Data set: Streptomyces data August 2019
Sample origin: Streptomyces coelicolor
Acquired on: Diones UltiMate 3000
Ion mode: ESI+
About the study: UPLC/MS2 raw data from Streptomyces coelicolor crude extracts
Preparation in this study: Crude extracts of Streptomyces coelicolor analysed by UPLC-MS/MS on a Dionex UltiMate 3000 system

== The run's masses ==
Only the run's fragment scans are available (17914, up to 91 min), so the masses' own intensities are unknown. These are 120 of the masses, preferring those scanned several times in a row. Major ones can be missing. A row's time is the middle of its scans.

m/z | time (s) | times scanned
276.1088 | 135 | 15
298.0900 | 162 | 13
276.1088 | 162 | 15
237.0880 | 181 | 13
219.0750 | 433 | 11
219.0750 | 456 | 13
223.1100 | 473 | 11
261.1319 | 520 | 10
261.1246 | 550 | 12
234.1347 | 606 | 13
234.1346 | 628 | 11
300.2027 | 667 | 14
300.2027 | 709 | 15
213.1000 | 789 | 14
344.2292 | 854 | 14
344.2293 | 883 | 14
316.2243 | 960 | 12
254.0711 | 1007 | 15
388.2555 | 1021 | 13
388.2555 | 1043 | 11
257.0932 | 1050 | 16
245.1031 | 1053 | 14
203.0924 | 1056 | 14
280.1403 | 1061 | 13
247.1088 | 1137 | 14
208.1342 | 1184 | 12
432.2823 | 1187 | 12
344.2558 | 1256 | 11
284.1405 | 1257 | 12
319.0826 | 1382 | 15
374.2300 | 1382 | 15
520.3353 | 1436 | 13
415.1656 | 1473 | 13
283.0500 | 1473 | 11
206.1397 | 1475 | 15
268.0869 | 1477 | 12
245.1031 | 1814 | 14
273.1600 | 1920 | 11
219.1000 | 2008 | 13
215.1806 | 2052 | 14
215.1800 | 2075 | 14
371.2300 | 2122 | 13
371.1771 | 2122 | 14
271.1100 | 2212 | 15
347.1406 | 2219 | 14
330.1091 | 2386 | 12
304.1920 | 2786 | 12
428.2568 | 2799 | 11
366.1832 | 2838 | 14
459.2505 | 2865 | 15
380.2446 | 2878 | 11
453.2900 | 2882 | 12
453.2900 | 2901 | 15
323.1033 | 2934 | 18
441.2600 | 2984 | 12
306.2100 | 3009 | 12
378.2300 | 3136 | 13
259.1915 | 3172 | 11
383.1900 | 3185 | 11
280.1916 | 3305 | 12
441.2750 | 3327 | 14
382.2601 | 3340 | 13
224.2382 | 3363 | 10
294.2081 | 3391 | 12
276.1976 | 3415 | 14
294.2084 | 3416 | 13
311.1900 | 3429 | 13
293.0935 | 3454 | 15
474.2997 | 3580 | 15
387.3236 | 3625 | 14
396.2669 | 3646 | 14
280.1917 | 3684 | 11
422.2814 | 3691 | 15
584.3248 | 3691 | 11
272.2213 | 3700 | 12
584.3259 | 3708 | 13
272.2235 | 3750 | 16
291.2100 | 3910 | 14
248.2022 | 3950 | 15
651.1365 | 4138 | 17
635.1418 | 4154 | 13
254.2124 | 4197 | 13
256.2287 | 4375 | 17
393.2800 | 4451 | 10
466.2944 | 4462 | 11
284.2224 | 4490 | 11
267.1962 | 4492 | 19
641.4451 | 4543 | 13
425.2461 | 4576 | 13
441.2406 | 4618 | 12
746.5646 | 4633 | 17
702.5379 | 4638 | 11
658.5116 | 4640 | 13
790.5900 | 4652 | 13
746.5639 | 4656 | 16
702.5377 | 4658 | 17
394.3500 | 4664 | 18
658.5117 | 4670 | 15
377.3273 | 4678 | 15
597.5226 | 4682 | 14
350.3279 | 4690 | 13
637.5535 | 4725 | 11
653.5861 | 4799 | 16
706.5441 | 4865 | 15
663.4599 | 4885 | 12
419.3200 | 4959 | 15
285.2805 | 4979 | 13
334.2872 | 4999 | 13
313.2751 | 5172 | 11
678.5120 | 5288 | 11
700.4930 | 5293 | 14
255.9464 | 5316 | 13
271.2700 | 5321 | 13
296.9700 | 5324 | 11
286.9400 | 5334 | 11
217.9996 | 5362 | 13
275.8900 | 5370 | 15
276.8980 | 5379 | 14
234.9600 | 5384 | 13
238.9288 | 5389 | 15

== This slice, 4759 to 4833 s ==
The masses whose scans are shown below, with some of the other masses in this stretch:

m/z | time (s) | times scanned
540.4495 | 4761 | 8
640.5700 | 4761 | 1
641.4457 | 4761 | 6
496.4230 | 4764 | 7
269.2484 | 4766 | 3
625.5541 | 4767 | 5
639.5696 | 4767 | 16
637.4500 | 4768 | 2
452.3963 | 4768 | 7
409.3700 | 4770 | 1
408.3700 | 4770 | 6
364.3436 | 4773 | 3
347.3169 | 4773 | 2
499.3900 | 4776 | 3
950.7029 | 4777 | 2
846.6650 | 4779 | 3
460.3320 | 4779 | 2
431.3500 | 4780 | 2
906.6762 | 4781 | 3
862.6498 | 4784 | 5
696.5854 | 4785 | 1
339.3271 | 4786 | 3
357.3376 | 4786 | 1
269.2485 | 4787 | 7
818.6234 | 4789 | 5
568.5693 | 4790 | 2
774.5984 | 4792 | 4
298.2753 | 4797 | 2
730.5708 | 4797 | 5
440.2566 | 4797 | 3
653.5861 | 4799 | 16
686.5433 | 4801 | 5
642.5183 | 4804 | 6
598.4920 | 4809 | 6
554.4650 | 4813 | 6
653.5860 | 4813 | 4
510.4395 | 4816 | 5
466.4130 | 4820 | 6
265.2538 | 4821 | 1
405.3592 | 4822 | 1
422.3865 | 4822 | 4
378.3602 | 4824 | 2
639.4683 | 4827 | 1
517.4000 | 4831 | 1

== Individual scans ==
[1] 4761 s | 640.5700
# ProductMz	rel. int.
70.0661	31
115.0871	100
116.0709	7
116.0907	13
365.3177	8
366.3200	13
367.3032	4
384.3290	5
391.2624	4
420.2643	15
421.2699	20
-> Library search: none. Formula: undetermined. By mass alone: 116.0709 C5H10NO2+, 115.0871 C5H11N2O+, 70.0661 C4H8N+.

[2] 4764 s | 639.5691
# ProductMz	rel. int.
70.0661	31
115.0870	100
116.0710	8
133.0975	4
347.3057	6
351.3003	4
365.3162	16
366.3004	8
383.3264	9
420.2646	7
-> C38H75N2O5+; most likely C38H74N2O5 as [M+H]+. No structure assigned. (p = 0.96). Likely class: Carboxylic acids and derivatives.
Chance of each structure for C38H74N2O5 [M+H]+:
  0.08 CCCCCCCCCCCCCCCCC(=O)OC(CCCCCCCCCCCCC)CC(=O)NC(CCCN)C(=O)O (in silico)
  0.03 CCCCCCCCCCCCCCCCC(=O)OC(CCCCCCCC)CCCCCCC(=O)NC(CCCN)C(=O)O
  0.03 CC(C)CCCCCCCCCCCCCC(=O)OC(CCCCCCCCCCC(C)C)CC(=O)NC(CCCN)C(=O)O (in silico)
  0.86 something else

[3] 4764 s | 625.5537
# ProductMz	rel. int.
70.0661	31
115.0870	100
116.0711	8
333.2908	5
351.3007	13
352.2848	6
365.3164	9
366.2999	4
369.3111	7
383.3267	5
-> Tentatively CCCCCCCCCCCCCCCC(=O)OC(CCCCCCCCCCCCC)CC(=O)NC(CCCN)C(=O)O or a related isomer (C37H72N2O5, [M+H]+). (p = 0.52). Likely class: Carboxylic acids and derivatives.
Chance of each structure for C37H72N2O5 [M+H]+:
  0.42 CCCCCCCCCCCCCCCC(=O)OC(CCCCCCCCCCCCC)CC(=O)NC(CCCN)C(=O)O
  0.04 CCCCCCCCCCCCCCCC(=O)OC(CCCCCCCC)CCCCCCC(=O)NC(CCCN)C(=O)O
  0.54 something else

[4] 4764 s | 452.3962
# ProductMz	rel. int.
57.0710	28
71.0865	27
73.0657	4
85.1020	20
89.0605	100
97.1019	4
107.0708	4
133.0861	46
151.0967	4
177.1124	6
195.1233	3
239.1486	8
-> Tentatively CCCCCCCCCCCCCCOCCOCCOCCOCCOCCO or a related isomer (C24H50O6, [M+NH4]+). (p = 0.55) Likely class: Organooxygen compounds.

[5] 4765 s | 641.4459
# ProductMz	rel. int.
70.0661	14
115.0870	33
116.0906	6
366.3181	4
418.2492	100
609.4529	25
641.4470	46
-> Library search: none. Formula: undetermined. By mass alone: 115.0870 C5H11N2O+, 70.0661 C4H8N+.

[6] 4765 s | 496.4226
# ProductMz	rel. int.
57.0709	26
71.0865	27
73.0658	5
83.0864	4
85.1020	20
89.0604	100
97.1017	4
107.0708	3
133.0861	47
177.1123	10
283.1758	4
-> Tentatively 3,6,9,12,15,18-Hexaoxadotriacontan-1-ol, CCCCCCCCCCCCCCOCCOCCOCCOCCOCCOCCO or a related isomer (C26H54O7, [M+NH4]+). (p = 0.58) Likely class: Organooxygen compounds.

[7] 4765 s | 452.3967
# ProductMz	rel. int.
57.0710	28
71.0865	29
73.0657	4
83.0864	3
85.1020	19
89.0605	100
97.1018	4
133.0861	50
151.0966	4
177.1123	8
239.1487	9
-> Tentatively CCCCCCCCCCCCCCOCCOCCOCCOCCOCCO or a related isomer (C24H50O6, [M+NH4]+). (p = 0.55) Likely class: Organooxygen compounds.

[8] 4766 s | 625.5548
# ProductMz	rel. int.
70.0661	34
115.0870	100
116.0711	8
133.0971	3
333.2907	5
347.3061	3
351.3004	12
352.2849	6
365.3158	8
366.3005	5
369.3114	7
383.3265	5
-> Tentatively CCCCCCCCCCCCCCCC(=O)OC(CCCCCCCCCCCCC)CC(=O)NC(CCCN)C(=O)O or a related isomer (C37H72N2O5, [M+H]+). (p = 0.52). Likely class: Carboxylic acids and derivatives.
Chance of each structure for C37H72N2O5 [M+H]+:
  0.42 CCCCCCCCCCCCCCCC(=O)OC(CCCCCCCCCCCCC)CC(=O)NC(CCCN)C(=O)O
  0.04 CCCCCCCCCCCCCCCC(=O)OC(CCCCCCCC)CCCCCCC(=O)NC(CCCN)C(=O)O
  0.54 something else

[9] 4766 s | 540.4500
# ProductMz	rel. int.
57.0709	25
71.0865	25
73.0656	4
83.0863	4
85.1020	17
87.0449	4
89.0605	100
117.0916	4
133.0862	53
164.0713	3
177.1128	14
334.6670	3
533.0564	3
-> Tentatively CCCCCCCCCCCCCCOCCOCCOCCOCCOCCOCCOCCO or a related isomer (C28H58O8, [M+NH4]+). (p = 0.61) Likely class: Organooxygen compounds.

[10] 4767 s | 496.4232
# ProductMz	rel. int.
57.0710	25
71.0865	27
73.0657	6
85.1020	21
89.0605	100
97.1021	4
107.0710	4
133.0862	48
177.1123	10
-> Tentatively 3,6,9,12,15,18-Hexaoxadotriacontan-1-ol, CCCCCCCCCCCCCCOCCOCCOCCOCCOCCOCCO or a related isomer (C26H54O7, [M+NH4]+). (p = 0.59) Likely class: Organooxygen compounds.

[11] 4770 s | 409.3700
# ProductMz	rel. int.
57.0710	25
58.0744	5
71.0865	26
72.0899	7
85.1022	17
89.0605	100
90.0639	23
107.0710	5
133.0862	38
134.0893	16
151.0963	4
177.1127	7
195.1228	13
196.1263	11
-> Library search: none. Formula: undetermined. By mass alone: 133.0862 C6H13O3+, 89.0605 C4H9O2+, 85.1022 C6H13+, 71.0865 C5H11+.

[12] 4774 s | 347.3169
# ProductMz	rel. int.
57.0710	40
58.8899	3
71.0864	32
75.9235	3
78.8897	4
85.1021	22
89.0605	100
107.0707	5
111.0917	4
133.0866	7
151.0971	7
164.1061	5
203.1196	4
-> [M+H]+ of C20H42O4; probably 2-[2-(2-tetradecoxyethoxy)ethoxy]ethanol, CCCCCCCCCCCCCCOCCOCCOCCO or a near isomer. (p = 0.70) Likely class: Organooxygen compounds.

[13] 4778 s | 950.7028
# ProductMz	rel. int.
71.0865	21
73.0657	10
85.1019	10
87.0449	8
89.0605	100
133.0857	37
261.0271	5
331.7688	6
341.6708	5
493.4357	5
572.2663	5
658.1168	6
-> Tentatively CCCCCCCCCCCCCCCOCCOCCOCCOCCOCCOCCOCCOCCOCCOCCOCCOCCOCCOCCOCCOCCO or a related isomer (C47H96O17, [M+NH4]+). (p = 0.53) Likely class: Organooxygen compounds.

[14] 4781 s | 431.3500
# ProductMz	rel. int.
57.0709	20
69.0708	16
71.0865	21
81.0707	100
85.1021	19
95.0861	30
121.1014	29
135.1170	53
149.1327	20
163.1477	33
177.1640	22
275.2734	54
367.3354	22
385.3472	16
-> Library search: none. Formula: undetermined. By mass alone: 121.1014 C9H13+, 95.0861 C7H11+, 85.1021 C6H13+, 81.0707 C6H9+, 71.0865 C5H11+.

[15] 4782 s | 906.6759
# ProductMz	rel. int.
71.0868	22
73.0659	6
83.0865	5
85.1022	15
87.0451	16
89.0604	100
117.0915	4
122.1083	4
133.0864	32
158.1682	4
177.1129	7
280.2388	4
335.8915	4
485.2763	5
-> C45H96NO16+; most likely C45H92O16 as [M+NH4]+. No structure assigned. (p = 0.89).
Chance of each structure for C45H92O16 [M+NH4]+:
  0.22 CCCCCCCCCCCCCCCOCCOCCOCCOCCOCCOCCOCCOCCOCCOCCOCCOCCOCCOCCOCCO
  0.78 something else

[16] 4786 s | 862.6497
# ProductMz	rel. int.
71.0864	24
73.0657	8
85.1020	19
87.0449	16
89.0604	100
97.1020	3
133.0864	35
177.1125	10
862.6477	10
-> Tentatively CCCCCCCCCCCCCCCOCCOCCOCCOCCOCCOCCOCCOCCOCCOCCOCCOCCOCCOCCO or a related isomer (C43H88O15, [M+NH4]+). (p = 0.54) Likely class: Organooxygen compounds.

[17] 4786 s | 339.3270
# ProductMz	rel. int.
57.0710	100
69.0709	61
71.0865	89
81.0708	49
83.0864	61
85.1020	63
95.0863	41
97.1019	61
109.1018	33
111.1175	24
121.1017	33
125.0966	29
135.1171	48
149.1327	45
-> C22H43O2+; most likely C22H44O3 as [M+H-H2O]+. No structure assigned. (p = 0.83) Likely class: Fatty Acyls.

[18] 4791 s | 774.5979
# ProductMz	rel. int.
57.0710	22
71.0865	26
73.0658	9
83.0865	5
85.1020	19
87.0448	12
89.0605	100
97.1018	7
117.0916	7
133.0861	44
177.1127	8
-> C39H84NO13+; most likely C39H80O13 as [M+NH4]+. No structure assigned. (p = 0.79).
Chance of each structure for C39H80O13 [M+NH4]+:
  0.08 CCCCCCCCCCCCCCCOCCOCCOCCOCCOCCOCCOCCOCCOCCOCCOCCOCCO
  0.03 CCCCCCCCCCCCCOCC(C)OCC(C)OCCOCCOCCOCCOCCOCCOCCOCCOCCOCCO (in silico)
  0.03 CCCCCCCCCCCCOCC(C)OCC(C)OCC(C)OCCOCCOCCOCCOCCOCCOCCOCCOCCO (in silico)
  0.86 something else

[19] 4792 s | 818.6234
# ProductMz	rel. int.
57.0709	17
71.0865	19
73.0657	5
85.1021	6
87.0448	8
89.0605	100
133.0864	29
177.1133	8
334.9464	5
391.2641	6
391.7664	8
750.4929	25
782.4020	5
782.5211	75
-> Tentatively CCCCCCCCCCCCCCCOCCOCCOCCOCCOCCOCCOCCOCCOCCOCCOCCOCCOCCO or a related isomer (C41H84O14, [M+NH4]+). (p = 0.59)

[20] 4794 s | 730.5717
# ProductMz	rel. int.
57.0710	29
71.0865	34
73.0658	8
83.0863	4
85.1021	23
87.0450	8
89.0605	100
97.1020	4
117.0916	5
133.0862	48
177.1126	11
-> Tentatively CCCCCCCCCCCCCCCOCCOCCOCCOCCOCCOCCOCCOCCOCCOCCOCCO or a related isomer (C37H76O12, [M+NH4]+). (p = 0.53) Likely class: Organooxygen compounds.

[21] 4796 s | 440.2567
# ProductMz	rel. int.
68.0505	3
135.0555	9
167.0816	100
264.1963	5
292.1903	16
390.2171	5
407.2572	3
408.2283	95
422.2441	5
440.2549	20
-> Ion formula probably C25H34N3O4+.

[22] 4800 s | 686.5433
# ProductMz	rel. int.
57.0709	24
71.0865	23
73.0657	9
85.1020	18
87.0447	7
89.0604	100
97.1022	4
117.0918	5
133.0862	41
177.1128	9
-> Tentatively CCCCCCCCCCCCCCCOCCOCCOCCOCCOCCOCCOCCOCCOCCOCCO or a related isomer (C35H72O11, [M+NH4]+). (p = 0.52). Likely class: Organooxygen compounds.
Chance of each structure for C35H72O11 [M+NH4]+:
  0.40 CCCCCCCCCCCCCCCOCCOCCOCCOCCOCCOCCOCCOCCOCCOCCO
  0.60 something else

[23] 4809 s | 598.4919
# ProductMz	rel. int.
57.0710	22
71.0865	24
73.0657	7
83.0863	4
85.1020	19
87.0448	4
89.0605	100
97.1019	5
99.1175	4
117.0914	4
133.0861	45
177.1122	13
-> Tentatively CCCCCCCCCCCCCCCOCCOCCOCCOCCOCCOCCOCCOCCO or a related isomer (C31H64O9, [M+NH4]+). (p = 0.65) Likely class: Organooxygen compounds.

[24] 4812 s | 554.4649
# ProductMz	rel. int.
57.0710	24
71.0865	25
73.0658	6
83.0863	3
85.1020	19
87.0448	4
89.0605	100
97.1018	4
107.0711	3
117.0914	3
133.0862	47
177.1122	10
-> Tentatively CCCCCCCCCCCCCCCOCCOCCOCCOCCOCCOCCOCCO or a related isomer (C29H60O8, [M+NH4]+). (p = 0.65) Likely class: Organooxygen compounds.

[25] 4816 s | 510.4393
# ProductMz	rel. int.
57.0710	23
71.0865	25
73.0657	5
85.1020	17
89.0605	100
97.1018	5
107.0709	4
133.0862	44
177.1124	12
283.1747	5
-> Tentatively CCCCCCCCCCCCCCCOCCOCCOCCOCCOCCOCCO or a related isomer (C27H56O7, [M+NH4]+). (p = 0.65) Likely class: Organooxygen compounds.

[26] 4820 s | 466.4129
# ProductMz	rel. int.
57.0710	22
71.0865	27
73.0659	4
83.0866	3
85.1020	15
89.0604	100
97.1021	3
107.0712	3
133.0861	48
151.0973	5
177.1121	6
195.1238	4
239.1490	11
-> Tentatively CCCCCCCCCCCCCCCOCCOCCOCCOCCOCCO or a related isomer (C25H52O6, [M+NH4]+). (p = 0.56) Likely class: Organooxygen compounds.

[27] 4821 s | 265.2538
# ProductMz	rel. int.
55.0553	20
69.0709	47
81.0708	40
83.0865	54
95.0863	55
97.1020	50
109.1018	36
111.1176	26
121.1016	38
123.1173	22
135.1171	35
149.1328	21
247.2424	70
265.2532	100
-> Composition C18H33O+; not identified further. (p = 1.00) Likely class: Fatty Acyls.

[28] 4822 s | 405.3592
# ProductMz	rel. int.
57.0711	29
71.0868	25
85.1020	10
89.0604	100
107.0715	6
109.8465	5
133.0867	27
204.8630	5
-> Tentatively 2-[2-[2-(2-pentadecoxyethoxy)ethoxy]ethoxy]ethanol, CCCCCCCCCCCCCCCOCCOCCOCCOCCO or a related isomer (C23H48O5, [M+H]+). (p = 0.68) Likely class: Organooxygen compounds.

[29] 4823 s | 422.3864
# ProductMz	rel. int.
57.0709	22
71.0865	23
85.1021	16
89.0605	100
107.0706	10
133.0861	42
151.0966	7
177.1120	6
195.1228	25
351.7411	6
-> Elutes with scan 28, and together they fit one molecule, C23H48O5, as [M+H]+ there and [M+NH4]+ here. Tentatively 2-[2-[2-(2-pentadecoxyethoxy)ethoxy]ethoxy]ethanol, CCCCCCCCCCCCCCCOCCOCCOCCOCCO or a related isomer (C23H48O5, [M+NH4]+). (p = 0.69) Likely class: Organooxygen compounds.

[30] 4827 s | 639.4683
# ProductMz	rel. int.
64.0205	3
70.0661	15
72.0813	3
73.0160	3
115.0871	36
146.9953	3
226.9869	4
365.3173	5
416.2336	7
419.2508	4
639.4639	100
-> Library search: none. Formula: undetermined. By mass alone: 115.0871 C5H11N2O+, 72.0813 C4H10N+.

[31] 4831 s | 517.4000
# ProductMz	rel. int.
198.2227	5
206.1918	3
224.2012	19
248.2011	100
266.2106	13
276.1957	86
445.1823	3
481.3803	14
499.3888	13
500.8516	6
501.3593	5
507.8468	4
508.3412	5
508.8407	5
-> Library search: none. Formula: undetermined. Mass differences fit H2O to 499.3888, 2 H2O to 481.3803.

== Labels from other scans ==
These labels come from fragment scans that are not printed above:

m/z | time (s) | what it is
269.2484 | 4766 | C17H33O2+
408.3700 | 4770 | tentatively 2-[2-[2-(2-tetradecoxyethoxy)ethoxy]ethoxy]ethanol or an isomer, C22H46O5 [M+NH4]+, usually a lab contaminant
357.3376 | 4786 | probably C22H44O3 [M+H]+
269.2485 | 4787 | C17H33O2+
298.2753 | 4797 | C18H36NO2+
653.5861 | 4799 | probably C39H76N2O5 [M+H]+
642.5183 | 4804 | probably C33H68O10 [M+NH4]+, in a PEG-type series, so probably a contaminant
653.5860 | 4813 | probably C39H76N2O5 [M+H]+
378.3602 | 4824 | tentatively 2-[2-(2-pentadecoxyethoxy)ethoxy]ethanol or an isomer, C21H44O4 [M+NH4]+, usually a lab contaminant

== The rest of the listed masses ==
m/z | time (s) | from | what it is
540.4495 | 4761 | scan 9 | tentatively CCCCCCCCCCCCCCOCCOCCOCCOCCOCCOCCOCCO or an isomer, C28H58O8 [M+NH4]+, usually a lab contaminant
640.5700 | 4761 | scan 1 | unknown
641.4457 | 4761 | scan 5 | unknown
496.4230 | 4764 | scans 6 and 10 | tentatively 3,6,9,12,15,18-Hexaoxadotriacontan-1-ol or an isomer, C26H54O7 [M+NH4]+, usually a lab contaminant
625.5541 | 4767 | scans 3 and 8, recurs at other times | tentatively CCCCCCCCCCCCCCCC(=O)OC(CCCCCCCCCCCCC)CC(=O)NC(CCCN)C(=O)O or an isomer, C37H72N2O5 [M+H]+ (perhaps background, or a peak's tail)
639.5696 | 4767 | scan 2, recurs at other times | probably C38H74N2O5 [M+H]+ (perhaps background, or a peak's tail)
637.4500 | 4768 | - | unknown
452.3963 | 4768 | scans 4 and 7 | tentatively CCCCCCCCCCCCCCOCCOCCOCCOCCOCCO or an isomer, C24H50O6 [M+NH4]+, usually a lab contaminant
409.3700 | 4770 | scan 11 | unknown
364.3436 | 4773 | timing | probably [M+NH4]+ of the molecule that gives 347.3169 (likely 2-[2-(2-tetradecoxyethoxy)ethoxy]ethanol or an isomer), usually a lab contaminant
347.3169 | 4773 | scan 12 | likely 2-[2-(2-tetradecoxyethoxy)ethoxy]ethanol or an isomer, C20H42O4 [M+H]+, usually a lab contaminant
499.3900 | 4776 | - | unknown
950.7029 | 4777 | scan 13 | tentatively CCCCCCCCCCCCCCCOCCOCCOCCOCCOCCOCCOCCOCCOCCOCCOCCOCCOCCOCCOCCOCCO or an isomer, C47H96O17 [M+NH4]+, usually a lab contaminant
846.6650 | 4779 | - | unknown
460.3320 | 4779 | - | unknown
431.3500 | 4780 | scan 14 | unknown
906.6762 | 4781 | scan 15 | probably C45H92O16 [M+NH4]+, in a PEG-type series, so probably a contaminant
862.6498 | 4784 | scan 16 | tentatively CCCCCCCCCCCCCCCOCCOCCOCCOCCOCCOCCOCCOCCOCCOCCOCCOCCOCCOCCO or an isomer, C43H88O15 [M+NH4]+, usually a lab contaminant
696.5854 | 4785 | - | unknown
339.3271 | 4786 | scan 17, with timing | probably [M+H-H2O]+ of the molecule that gives 357.3376 (C22H44O3)
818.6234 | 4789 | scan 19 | tentatively CCCCCCCCCCCCCCCOCCOCCOCCOCCOCCOCCOCCOCCOCCOCCOCCOCCOCCO or an isomer, C41H84O14 [M+NH4]+, usually a lab contaminant
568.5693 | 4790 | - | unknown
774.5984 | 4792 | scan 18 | probably C39H80O13 [M+NH4]+, in a PEG-type series, so probably a contaminant
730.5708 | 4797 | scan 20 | tentatively CCCCCCCCCCCCCCCOCCOCCOCCOCCOCCOCCOCCOCCOCCOCCOCCO or an isomer, C37H76O12 [M+NH4]+, usually a lab contaminant
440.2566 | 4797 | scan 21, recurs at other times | tentatively C25H34N3O4+ (perhaps background, or a peak's tail)
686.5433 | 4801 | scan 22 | tentatively CCCCCCCCCCCCCCCOCCOCCOCCOCCOCCOCCOCCOCCOCCOCCO or an isomer, C35H72O11 [M+NH4]+, usually a lab contaminant
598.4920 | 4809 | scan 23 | tentatively CCCCCCCCCCCCCCCOCCOCCOCCOCCOCCOCCOCCOCCO or an isomer, C31H64O9 [M+NH4]+, usually a lab contaminant
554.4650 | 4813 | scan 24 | tentatively CCCCCCCCCCCCCCCOCCOCCOCCOCCOCCOCCOCCO or an isomer, C29H60O8 [M+NH4]+, usually a lab contaminant
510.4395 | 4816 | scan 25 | tentatively CCCCCCCCCCCCCCCOCCOCCOCCOCCOCCOCCO or an isomer, C27H56O7 [M+NH4]+, usually a lab contaminant
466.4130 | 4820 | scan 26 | tentatively CCCCCCCCCCCCCCCOCCOCCOCCOCCOCCO or an isomer, C25H52O6 [M+NH4]+, usually a lab contaminant
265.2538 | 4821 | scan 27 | C18H33O+
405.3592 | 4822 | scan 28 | tentatively 2-[2-[2-(2-pentadecoxyethoxy)ethoxy]ethoxy]ethanol or an isomer, C23H48O5 [M+H]+, usually a lab contaminant
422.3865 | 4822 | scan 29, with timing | probably [M+NH4]+ of the molecule that gives 405.3592 (C23H48O5), usually a lab contaminant
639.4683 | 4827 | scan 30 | unknown
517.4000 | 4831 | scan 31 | unknown

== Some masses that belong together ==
- At 4773 s, 2 masses probably come from one molecule, likely 2-[2-(2-tetradecoxyethoxy)ethoxy]ethanol or an isomer (C20H42O4), usually a lab contaminant: 347.3169 [M+H]+ and 364.3436 [M+NH4]+.
- At 4786 s, 2 masses probably come from one molecule, C22H44O3: 357.3376 [M+H]+ and 339.3271 [M+H-H2O]+.
- At 4822 s, 2 masses probably come from one molecule, tentatively 2-[2-[2-(2-pentadecoxyethoxy)ethoxy]ethoxy]ethanol or an isomer (C23H48O5), usually a lab contaminant: 405.3592 [M+H]+ and 422.3865 [M+NH4]+.